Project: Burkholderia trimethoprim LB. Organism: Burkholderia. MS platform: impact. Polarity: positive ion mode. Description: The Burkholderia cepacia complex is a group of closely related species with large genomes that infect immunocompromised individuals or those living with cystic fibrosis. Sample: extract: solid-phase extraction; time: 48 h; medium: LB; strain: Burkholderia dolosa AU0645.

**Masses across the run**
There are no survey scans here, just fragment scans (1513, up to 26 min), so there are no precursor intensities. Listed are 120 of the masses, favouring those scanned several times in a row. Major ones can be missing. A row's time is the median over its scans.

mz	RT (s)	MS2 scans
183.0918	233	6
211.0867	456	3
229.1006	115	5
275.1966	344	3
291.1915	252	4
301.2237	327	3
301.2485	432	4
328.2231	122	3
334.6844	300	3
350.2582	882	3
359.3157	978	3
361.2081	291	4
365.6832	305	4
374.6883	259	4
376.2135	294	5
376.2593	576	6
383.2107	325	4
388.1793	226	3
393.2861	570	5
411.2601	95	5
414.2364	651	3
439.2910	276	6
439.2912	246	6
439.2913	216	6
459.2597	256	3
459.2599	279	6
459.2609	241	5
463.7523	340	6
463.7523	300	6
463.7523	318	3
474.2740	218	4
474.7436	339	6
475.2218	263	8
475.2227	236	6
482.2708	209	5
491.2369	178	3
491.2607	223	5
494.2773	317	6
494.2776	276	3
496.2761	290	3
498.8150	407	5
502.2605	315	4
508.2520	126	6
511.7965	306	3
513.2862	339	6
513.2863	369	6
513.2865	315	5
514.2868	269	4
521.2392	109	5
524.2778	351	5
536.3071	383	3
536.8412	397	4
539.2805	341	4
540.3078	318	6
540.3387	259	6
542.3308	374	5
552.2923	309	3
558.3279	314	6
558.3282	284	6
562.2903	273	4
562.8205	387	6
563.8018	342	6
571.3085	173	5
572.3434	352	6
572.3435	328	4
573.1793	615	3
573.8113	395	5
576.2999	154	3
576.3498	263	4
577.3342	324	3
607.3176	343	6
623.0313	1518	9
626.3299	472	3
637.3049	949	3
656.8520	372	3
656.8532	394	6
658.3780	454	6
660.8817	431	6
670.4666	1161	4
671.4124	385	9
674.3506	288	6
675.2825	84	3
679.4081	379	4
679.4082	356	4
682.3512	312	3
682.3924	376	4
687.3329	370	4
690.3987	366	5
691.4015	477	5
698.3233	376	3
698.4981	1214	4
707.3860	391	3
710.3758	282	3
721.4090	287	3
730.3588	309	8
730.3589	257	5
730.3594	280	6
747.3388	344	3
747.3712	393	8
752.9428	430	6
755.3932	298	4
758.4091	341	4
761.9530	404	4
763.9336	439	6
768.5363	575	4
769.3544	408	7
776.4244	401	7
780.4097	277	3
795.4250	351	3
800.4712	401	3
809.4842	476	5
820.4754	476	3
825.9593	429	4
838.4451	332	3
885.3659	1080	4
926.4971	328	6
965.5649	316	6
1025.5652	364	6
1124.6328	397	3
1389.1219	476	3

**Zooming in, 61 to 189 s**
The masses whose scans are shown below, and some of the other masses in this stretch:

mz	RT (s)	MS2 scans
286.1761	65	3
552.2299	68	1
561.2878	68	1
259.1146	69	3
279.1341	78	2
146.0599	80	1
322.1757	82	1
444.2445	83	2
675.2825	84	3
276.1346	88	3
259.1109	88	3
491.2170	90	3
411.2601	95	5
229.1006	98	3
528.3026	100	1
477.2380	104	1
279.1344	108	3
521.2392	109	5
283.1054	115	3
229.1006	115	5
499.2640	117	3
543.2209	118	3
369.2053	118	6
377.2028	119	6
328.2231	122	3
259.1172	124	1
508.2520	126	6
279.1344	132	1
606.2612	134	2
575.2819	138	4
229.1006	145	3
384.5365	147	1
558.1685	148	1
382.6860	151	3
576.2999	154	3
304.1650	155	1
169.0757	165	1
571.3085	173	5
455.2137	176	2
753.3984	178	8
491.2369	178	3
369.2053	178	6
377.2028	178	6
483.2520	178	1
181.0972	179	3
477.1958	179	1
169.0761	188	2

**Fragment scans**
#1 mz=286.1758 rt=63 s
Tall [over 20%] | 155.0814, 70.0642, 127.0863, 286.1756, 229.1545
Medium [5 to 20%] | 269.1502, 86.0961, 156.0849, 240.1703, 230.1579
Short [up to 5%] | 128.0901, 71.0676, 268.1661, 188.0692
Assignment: Likely formula C13H23N3O4 ([M+H]+, ion C13H24N3O4+). Confidence 0.99.
Peak assignments:
286.1756: C13H24N3O4+ precursor
269.1502: C13H21N2O4+ (loss of NH3)
268.1661: C13H22N3O3+ (loss of H2O)
240.1703: C12H22N3O2+ (loss of CH2O2)
229.1545: C11H21N2O3+ (loss of C2H3NO)
155.0814: C7H11N2O2+
127.0863: C6H11N2O+
86.0961: C5H12N+
70.0642: C4H8N+

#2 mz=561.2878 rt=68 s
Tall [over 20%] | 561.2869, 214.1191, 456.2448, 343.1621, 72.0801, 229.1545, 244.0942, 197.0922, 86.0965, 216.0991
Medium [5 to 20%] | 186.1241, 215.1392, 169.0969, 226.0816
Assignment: Likely formula C23H40N6O10 ([M+H]+, ion C23H41N6O10+). Confidence 0.95. Class: Carboxylic acids and derivatives.
Peak assignments:
561.2869: C23H41N6O10+ precursor
456.2448: C20H34N5O7+
343.1621: C14H23N4O6+
244.0942: C11H16O6+•
229.1545: C11H21N2O3+
226.0816: C9H12N3O4+
215.1392: C10H19N2O3+
214.1191: C9H16N3O3+
197.0922: C9H13N2O3+
186.1241: C8H16N3O2+
169.0969: C8H13N2O2+
86.0965: C5H12N+
72.0801: C4H10N+

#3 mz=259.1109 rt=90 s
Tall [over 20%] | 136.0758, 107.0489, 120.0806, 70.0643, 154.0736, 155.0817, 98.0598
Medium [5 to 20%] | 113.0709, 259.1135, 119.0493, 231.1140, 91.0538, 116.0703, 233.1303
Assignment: Level 4: C11H19N2O3S+.
Peak assignments:
259.1135: C11H19N2O3S+ precursor
155.0817: C7H11N2O2+
154.0736: C7H10N2O2+•
136.0758: C8H10NO+
119.0493: C8H7O+
116.0703: C5H10NO2+
113.0709: C5H9N2O+
107.0489: C7H7O+
98.0598: C5H8NO+
91.0538: C7H7+
70.0643: C4H8N+

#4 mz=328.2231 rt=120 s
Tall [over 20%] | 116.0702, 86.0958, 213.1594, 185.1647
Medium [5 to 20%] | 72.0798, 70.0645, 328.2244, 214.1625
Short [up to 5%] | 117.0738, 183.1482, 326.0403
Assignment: Likely formula C16H29N3O4 ([M+H]+, ion C16H30N3O4+). Confidence 0.99. Class: Carboxylic acids and derivatives.
Possible structures for C16H29N3O4 [M+H]+ (probability):
0.10 Ile-Val-Pro, CCC(C)C(N)C(=O)NC(C(=O)N1CCCC1C(=O)O)C(C)C
0.08 Val-Ile-Pro, CCC(C)C(NC(=O)C(N)C(C)C)C(=O)N1CCCC1C(=O)O
0.06 Leu-Val-Pro, CC(C)CC(N)C(=O)NC(C(=O)N1CCCC1C(=O)O)C(C)C
0.04 Val-Leu-Pro, CC(C)CC(NC(=O)C(N)C(C)C)C(=O)N1CCCC1C(=O)O
0.72 something else
Peak assignments:
328.2244: C16H30N3O4+ precursor
213.1594: C11H21N2O2+
185.1647: C10H21N2O+
183.1482: C10H19N2O+
116.0702: C5H10NO2+
86.0958: C5H12N+
72.0798: C4H10N+
70.0645: C4H8N+

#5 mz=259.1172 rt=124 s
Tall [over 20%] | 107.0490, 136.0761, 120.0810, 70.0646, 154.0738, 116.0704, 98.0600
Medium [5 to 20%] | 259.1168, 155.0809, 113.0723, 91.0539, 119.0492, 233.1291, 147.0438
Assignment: By mass alone: 136.0761 C8H10NO+, 116.0704 C5H10NO2+, 107.0490 C7H7O+, 98.0600 C5H8NO+, 91.0539 C7H7+, 70.0646 C4H8N+.

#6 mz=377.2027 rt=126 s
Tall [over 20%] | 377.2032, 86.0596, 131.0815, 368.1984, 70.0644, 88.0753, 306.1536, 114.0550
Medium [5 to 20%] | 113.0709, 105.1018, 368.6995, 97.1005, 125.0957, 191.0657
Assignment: By mass alone: 131.0815 C5H11N2O2+, 114.0550 C5H8NO2+, 113.0709 C5H9N2O+, 105.1018 C4H13N2O+, 97.1005 C7H13+, 88.0753 C4H10NO+, 86.0596 C4H8NO+.

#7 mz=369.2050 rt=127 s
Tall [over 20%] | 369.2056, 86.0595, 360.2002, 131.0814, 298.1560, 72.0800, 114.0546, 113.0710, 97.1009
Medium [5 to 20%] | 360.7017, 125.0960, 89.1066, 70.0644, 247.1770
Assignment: By mass alone: 131.0814 C5H11N2O2+, 125.0960 C8H13O+, 114.0546 C5H8NO2+, 113.0710 C5H9N2O+, 97.1009 C7H13+, 86.0595 C4H8NO+.

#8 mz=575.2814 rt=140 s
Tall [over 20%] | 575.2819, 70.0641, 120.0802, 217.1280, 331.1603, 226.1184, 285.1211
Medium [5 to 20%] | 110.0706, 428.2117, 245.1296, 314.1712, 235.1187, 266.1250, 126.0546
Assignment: The ion is C27H39N6O8+. Confidence 0.93.
Peak assignments:
575.2819: C27H39N6O8+ precursor
331.1603: C13H23N4O6+
314.1712: C14H24N3O5+
266.1250: C11H16N5O3+
235.1187: C11H15N4O2+
226.1184: C10H16N3O3+
126.0546: C6H8NO2+
110.0706: C5H8N3+

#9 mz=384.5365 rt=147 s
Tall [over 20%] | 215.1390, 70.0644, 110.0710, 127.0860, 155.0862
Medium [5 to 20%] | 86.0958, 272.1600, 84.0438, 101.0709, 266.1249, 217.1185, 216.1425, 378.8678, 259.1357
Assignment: By mass alone: 155.0862 C12H11+, 110.0710 C5H8N3+, 101.0709 C4H9N2O+, 86.0958 C5H12N+, 84.0438 C4H6NO+.

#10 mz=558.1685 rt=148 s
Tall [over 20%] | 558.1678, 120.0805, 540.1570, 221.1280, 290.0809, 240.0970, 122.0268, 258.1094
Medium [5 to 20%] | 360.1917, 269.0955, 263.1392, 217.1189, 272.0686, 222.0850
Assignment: Ion formula probably C22H32N5O8S2+. Confidence 0.69.
Possible structures for C22H31N5O8S2 [M+H]+ (probability):
0.12 CC(O)C1NC(=O)C(CO)NC(=O)C(N)CSSCC(C(=O)O)NC(=O)C(Cc2ccccc2)NC1=O (in silico)
0.88 something else
Peak assignments:
558.1678: C22H32N5O8S2+ precursor
540.1570: C22H30N5O7S2+ (loss of H2O)
263.1392: C14H19N2O3+
222.0850: C6H16N5S2+
221.1280: C12H17N2O2+
217.1189: C9H17N2O4+
122.0268: C3H8NO2S+

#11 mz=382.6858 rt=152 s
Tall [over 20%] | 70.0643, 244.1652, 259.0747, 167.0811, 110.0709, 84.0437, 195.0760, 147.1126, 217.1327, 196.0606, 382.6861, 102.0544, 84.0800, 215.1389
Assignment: By mass alone: 147.1126 C6H15N2O2+, 110.0709 C5H8N3+, 102.0544 C4H8NO2+, 84.0437 C4H6NO+.

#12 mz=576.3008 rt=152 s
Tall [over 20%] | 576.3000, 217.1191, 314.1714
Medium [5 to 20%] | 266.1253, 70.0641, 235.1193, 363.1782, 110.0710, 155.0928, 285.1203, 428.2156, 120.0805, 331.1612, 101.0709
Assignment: Ion formula probably C23H42N7O10+. The call may need more than this one scan. Confidence 0.70.
Peak assignments:
576.3000: C23H42N7O10+ precursor
363.1782: C18H25N3O5+•
266.1253: C11H16N5O3+
235.1193: C11H15N4O2+
155.0928: C6H11N4O+
110.0710: C5H8N3+
101.0709: C4H9N2O+

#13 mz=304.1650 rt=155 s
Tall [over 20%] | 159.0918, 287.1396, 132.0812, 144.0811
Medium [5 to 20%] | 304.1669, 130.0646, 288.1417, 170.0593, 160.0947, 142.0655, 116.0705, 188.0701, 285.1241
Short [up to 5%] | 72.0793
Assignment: [M+H]+ of C16H21N3O3; probably tryptophylvaline, CC(C)C(NC(=O)C(N)Cc1c[nH]c2ccccc12)C(=O)O or a near isomer. Confidence 0.74. Class: Carboxylic acids and derivatives.
Peak assignments:
304.1669: C16H22N3O3+ precursor
287.1396: C16H19N2O3+ (loss of NH3)
188.0701: C11H10NO2+
170.0593: C11H8NO+
159.0918: C10H11N2+
144.0811: C10H10N+
142.0655: C10H8N+
132.0812: C9H10N+
130.0646: C9H8N+
116.0705: C5H10NO2+

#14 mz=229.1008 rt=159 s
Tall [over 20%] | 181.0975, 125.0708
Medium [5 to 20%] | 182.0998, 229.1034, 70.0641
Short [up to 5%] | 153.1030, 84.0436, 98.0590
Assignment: Tentatively cyclo(methionylpropyl), CSCCC1NC(=O)C2CCCN2C1=O or a related isomer (C10H16N2O2S, [M+H]+). Confidence 0.60.
Peak assignments:
181.0975: C9H13N2O2+ (loss of CH4S)
125.0708: C6H9N2O+
70.0641: C4H8N+

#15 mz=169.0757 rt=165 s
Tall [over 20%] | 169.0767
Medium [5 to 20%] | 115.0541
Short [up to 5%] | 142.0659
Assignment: Tentatively Norharman, c1ccc2c(c1)[nH]c1cnccc12 (C11H8N2, [M+H]+). Confidence 0.54. Class: Indoles and derivatives.
Possible structures for C11H8N2 [M+H]+ (probability):
0.54 Norharman, c1ccc2c(c1)[nH]c1cnccc12
0.04 5-Carboline, c1ccc2c(c1)[nH]c1ccncc12
0.42 something else
Peak assignments:
169.0767: C11H9N2+ precursor
142.0659: C10H8N+ (loss of HCN)
115.0541: C9H7+ (loss of C2H2N2)

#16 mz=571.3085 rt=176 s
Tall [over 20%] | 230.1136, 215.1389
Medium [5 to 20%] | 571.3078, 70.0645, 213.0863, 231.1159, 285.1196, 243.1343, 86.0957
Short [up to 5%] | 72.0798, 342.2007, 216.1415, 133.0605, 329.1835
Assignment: Tentatively CCC(C)C(NC(=O)C(N)CCC(=O)O)C(=O)NC(C(=O)N1CCCC1C(=O)NC(CC(N)=O)C(=O)O)C(C)C or a related isomer (C25H42N6O9, [M+H]+). A better scan would help confirm this. Confidence 0.52.
Possible structures for C25H42N6O9 [M+H]+ (probability):
0.39 CCC(C)C(NC(=O)C(N)CCC(=O)O)C(=O)NC(C(=O)N1CCCC1C(=O)NC(CC(N)=O)C(=O)O)C(C)C
0.61 something else
Peak assignments:
571.3078: C25H43N6O9+ precursor
285.1196: C11H17N4O5+
230.1136: C9H16N3O4+
215.1389: C10H19N2O3+
213.0863: C9H13N2O4+
86.0957: C5H12N+
70.0645: C4H8N+

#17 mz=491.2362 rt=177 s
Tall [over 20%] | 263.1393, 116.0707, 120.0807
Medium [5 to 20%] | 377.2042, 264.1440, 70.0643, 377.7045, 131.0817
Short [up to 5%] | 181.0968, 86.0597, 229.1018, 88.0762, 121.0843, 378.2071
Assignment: By mass alone: 131.0817 C5H11N2O2+, 116.0707 C5H10NO2+.

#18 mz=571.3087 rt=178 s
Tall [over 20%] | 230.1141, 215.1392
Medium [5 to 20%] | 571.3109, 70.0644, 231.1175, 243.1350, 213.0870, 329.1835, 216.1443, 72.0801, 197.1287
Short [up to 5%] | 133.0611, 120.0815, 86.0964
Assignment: Tentatively CCC(C)C(NC(=O)C(N)CCC(=O)O)C(=O)NC(C(=O)N1CCCC1C(=O)NC(CC(N)=O)C(=O)O)C(C)C or a related isomer (C25H42N6O9, [M+H]+). A better scan would help confirm this. Confidence 0.51.
Possible structures for C25H42N6O9 [M+H]+ (probability):
0.35 CCC(C)C(NC(=O)C(N)CCC(=O)O)C(=O)NC(C(=O)N1CCCC1C(=O)NC(CC(N)=O)C(=O)O)C(C)C
0.65 something else
Peak assignments:
571.3109: C25H43N6O9+ precursor
243.1350: C12H15N6+
230.1141: C9H16N3O4+
215.1392: C10H19N2O3+
213.0870: C9H13N2O4+
197.1287: C10H17N2O2+
133.0611: C4H9N2O3+
72.0801: C4H10N+
70.0644: C4H8N+

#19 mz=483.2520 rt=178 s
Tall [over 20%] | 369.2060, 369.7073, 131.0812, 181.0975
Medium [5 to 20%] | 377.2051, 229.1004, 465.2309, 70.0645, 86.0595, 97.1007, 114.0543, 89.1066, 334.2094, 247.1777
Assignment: By mass alone: 131.0812 C5H11N2O2+, 97.1007 C7H13+, 86.0595 C4H8NO+, 70.0645 C4H8N+.

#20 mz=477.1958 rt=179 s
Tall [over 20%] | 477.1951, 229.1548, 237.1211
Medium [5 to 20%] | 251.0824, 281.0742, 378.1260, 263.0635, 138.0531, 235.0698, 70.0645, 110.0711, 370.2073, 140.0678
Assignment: Likely formula C20H30N4O8 ([M+Na]+, ion C20H30N4NaO8+). Confidence 0.90.
Possible structures for C20H30N4O8 [M+Na]+ (probability):
0.15 CC(C)C(NC(=O)C1CCCN1C(=O)C(CCC(=O)O)NC(=O)C1CCC(=O)N1)C(=O)O (in silico)
0.85 something else
Peak assignments:
477.1951: C20H30N4NaO8+ precursor
378.1260: C15H21N3NaO7+ (loss of C5H9NO)
281.0742: C10H14N2NaO6+
263.0635: C10H12N2NaO5+
237.1211: C10H18N2NaO3+
235.0698: C9H12N2NaO4+
229.1548: C11H21N2O3+
140.0678: C5H11NNaO2+
138.0531: C5H9NNaO2+
110.0711: C5H8N3+
70.0645: C4H8N+

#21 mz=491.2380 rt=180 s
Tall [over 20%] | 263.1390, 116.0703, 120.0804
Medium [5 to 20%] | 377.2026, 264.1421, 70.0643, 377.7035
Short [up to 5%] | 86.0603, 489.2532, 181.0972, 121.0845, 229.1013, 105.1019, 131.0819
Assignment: By mass alone: 116.0703 C5H10NO2+.

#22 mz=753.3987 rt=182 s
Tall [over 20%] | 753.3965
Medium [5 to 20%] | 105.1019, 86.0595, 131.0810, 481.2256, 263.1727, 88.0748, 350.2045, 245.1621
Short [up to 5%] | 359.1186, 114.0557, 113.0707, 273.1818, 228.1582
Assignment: By mass alone: 131.0810 C5H11N2O2+, 113.0707 C5H9N2O+, 105.1019 C4H13N2O+, 86.0595 C4H8NO+.

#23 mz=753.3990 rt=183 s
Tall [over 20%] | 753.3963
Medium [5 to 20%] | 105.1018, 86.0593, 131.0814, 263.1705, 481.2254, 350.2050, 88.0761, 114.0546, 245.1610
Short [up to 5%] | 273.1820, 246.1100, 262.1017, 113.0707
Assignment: By mass alone: 131.0814 C5H11N2O2+, 114.0546 C5H8NO2+, 113.0707 C5H9N2O+, 105.1018 C4H13N2O+, 88.0761 C4H10NO+.

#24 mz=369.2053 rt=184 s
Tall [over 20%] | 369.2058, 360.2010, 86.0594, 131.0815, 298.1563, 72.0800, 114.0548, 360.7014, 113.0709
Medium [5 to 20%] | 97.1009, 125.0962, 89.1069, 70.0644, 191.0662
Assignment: By mass alone: 131.0815 C5H11N2O2+, 125.0962 C8H13O+, 114.0548 C5H8NO2+, 113.0709 C5H9N2O+, 97.1009 C7H13+, 89.1069 C4H13N2+, 86.0594 C4H8NO+.

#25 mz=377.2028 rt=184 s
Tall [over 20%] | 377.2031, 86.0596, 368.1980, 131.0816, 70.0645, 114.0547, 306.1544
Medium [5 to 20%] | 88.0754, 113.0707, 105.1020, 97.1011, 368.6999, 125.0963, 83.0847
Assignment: By mass alone: 131.0816 C5H11N2O2+, 125.0963 C8H13O+, 114.0547 C5H8NO2+, 113.0707 C5H9N2O+, 105.1020 C4H13N2O+, 97.1011 C7H13+, 88.0754 C4H10NO+, 86.0596 C4H8NO+.

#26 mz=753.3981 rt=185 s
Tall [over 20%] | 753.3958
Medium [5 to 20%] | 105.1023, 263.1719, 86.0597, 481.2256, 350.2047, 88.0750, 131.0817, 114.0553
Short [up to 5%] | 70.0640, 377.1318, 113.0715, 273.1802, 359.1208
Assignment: By mass alone: 131.0817 C5H11N2O2+, 114.0553 C5H8NO2+, 113.0715 C5H9N2O+, 105.1023 C4H13N2O+, 86.0597 C4H8NO+.

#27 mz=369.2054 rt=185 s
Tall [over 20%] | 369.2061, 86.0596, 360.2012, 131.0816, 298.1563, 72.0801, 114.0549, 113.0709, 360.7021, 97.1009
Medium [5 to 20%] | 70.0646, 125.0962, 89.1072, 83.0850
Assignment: By mass alone: 131.0816 C5H11N2O2+, 125.0962 C8H13O+, 114.0549 C5H8NO2+, 113.0709 C5H9N2O+, 97.1009 C7H13+, 89.1072 C4H13N2+, 86.0596 C4H8NO+, 83.0850 C6H11+, 70.0646 C4H8N+.

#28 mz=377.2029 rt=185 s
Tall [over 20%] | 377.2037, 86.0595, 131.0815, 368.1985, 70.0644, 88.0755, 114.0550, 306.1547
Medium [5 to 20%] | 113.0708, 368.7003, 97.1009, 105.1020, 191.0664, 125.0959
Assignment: By mass alone: 131.0815 C5H11N2O2+, 125.0959 C8H13O+, 114.0550 C5H8NO2+, 113.0708 C5H9N2O+, 105.1020 C4H13N2O+, 97.1009 C7H13+, 88.0755 C4H10NO+, 86.0595 C4H8NO+.

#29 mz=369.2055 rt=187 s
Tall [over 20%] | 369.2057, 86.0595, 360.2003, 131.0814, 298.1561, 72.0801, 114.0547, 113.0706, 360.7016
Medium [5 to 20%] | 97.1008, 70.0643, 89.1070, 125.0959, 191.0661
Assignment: By mass alone: 131.0814 C5H11N2O2+, 125.0959 C8H13O+, 114.0547 C5H8NO2+, 113.0706 C5H9N2O+, 97.1008 C7H13+, 89.1070 C4H13N2+, 86.0595 C4H8NO+.

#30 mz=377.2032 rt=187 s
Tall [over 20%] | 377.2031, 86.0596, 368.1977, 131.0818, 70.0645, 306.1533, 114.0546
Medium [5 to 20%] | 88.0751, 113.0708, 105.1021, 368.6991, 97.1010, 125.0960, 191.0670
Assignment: By mass alone: 131.0818 C5H11N2O2+, 125.0960 C8H13O+, 114.0546 C5H8NO2+, 113.0708 C5H9N2O+, 105.1021 C4H13N2O+, 97.1010 C7H13+, 88.0751 C4H10NO+, 86.0596 C4H8NO+, 70.0645 C4H8N+.

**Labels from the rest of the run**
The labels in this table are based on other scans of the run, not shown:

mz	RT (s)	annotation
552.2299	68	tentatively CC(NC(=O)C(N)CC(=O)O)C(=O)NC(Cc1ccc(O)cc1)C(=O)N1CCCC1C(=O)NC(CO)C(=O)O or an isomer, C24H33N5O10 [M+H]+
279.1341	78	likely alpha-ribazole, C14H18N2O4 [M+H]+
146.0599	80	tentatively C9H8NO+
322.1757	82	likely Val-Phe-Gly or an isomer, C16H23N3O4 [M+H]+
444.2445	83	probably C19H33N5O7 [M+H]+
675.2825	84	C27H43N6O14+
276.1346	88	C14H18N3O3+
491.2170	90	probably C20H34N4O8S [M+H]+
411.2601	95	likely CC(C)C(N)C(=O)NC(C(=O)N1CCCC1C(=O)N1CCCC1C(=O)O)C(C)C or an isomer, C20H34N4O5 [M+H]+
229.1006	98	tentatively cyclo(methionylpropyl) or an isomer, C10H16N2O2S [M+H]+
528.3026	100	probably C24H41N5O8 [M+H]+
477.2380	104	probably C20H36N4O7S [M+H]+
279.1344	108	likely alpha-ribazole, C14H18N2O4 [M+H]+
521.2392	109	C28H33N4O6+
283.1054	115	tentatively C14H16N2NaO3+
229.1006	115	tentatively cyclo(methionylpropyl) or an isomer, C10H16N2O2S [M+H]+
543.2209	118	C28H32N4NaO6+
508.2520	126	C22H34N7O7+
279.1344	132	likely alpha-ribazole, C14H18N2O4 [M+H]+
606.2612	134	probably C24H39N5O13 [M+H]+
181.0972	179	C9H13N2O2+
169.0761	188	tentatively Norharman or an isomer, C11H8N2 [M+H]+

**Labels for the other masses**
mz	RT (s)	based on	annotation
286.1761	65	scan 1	probably C13H23N3O4 [M+H]+
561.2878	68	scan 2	probably C23H40N6O10 [M+H]+
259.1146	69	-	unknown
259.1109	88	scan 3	C11H19N2O3S+
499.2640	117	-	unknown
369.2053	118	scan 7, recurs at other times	unknown (perhaps background, or a peak's tail)
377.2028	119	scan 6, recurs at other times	unknown (perhaps background, or a peak's tail)
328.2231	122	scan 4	probably C16H29N3O4 [M+H]+
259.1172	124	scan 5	unknown
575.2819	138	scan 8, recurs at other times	C27H39N6O8+ (perhaps background, or a peak's tail)
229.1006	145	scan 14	tentatively cyclo(methionylpropyl) or an isomer, C10H16N2O2S [M+H]+
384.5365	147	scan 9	unknown
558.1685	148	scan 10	tentatively C22H32N5O8S2+
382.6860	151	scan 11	unknown
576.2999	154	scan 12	tentatively C23H42N7O10+
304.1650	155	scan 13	likely tryptophylvaline or an isomer, C16H21N3O3 [M+H]+
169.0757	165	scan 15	tentatively Norharman, C11H8N2 [M+H]+
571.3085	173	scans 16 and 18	tentatively CCC(C)C(NC(=O)C(N)CCC(=O)O)C(=O)NC(C(=O)N1CCCC1C(=O)NC(CC(N)=O)C(=O)O)C(C)C or an isomer, C25H42N6O9 [M+H]+
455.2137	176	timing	probably [M+H]+ of the molecule that gives 477.1958 (C20H30N4O8)
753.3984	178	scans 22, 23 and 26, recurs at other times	unknown (perhaps background, or a peak's tail)
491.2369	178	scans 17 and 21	unknown
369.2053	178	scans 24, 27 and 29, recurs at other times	unknown (perhaps background, or a peak's tail)
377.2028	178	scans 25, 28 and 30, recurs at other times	unknown (perhaps background, or a peak's tail)
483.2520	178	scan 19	unknown
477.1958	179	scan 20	probably C20H30N4O8 [M+Na]+

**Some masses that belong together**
- At 179 s, 2 masses probably come from one molecule, C20H30N4O8: 477.1958 [M+Na]+ and 455.2137 [M+H]+.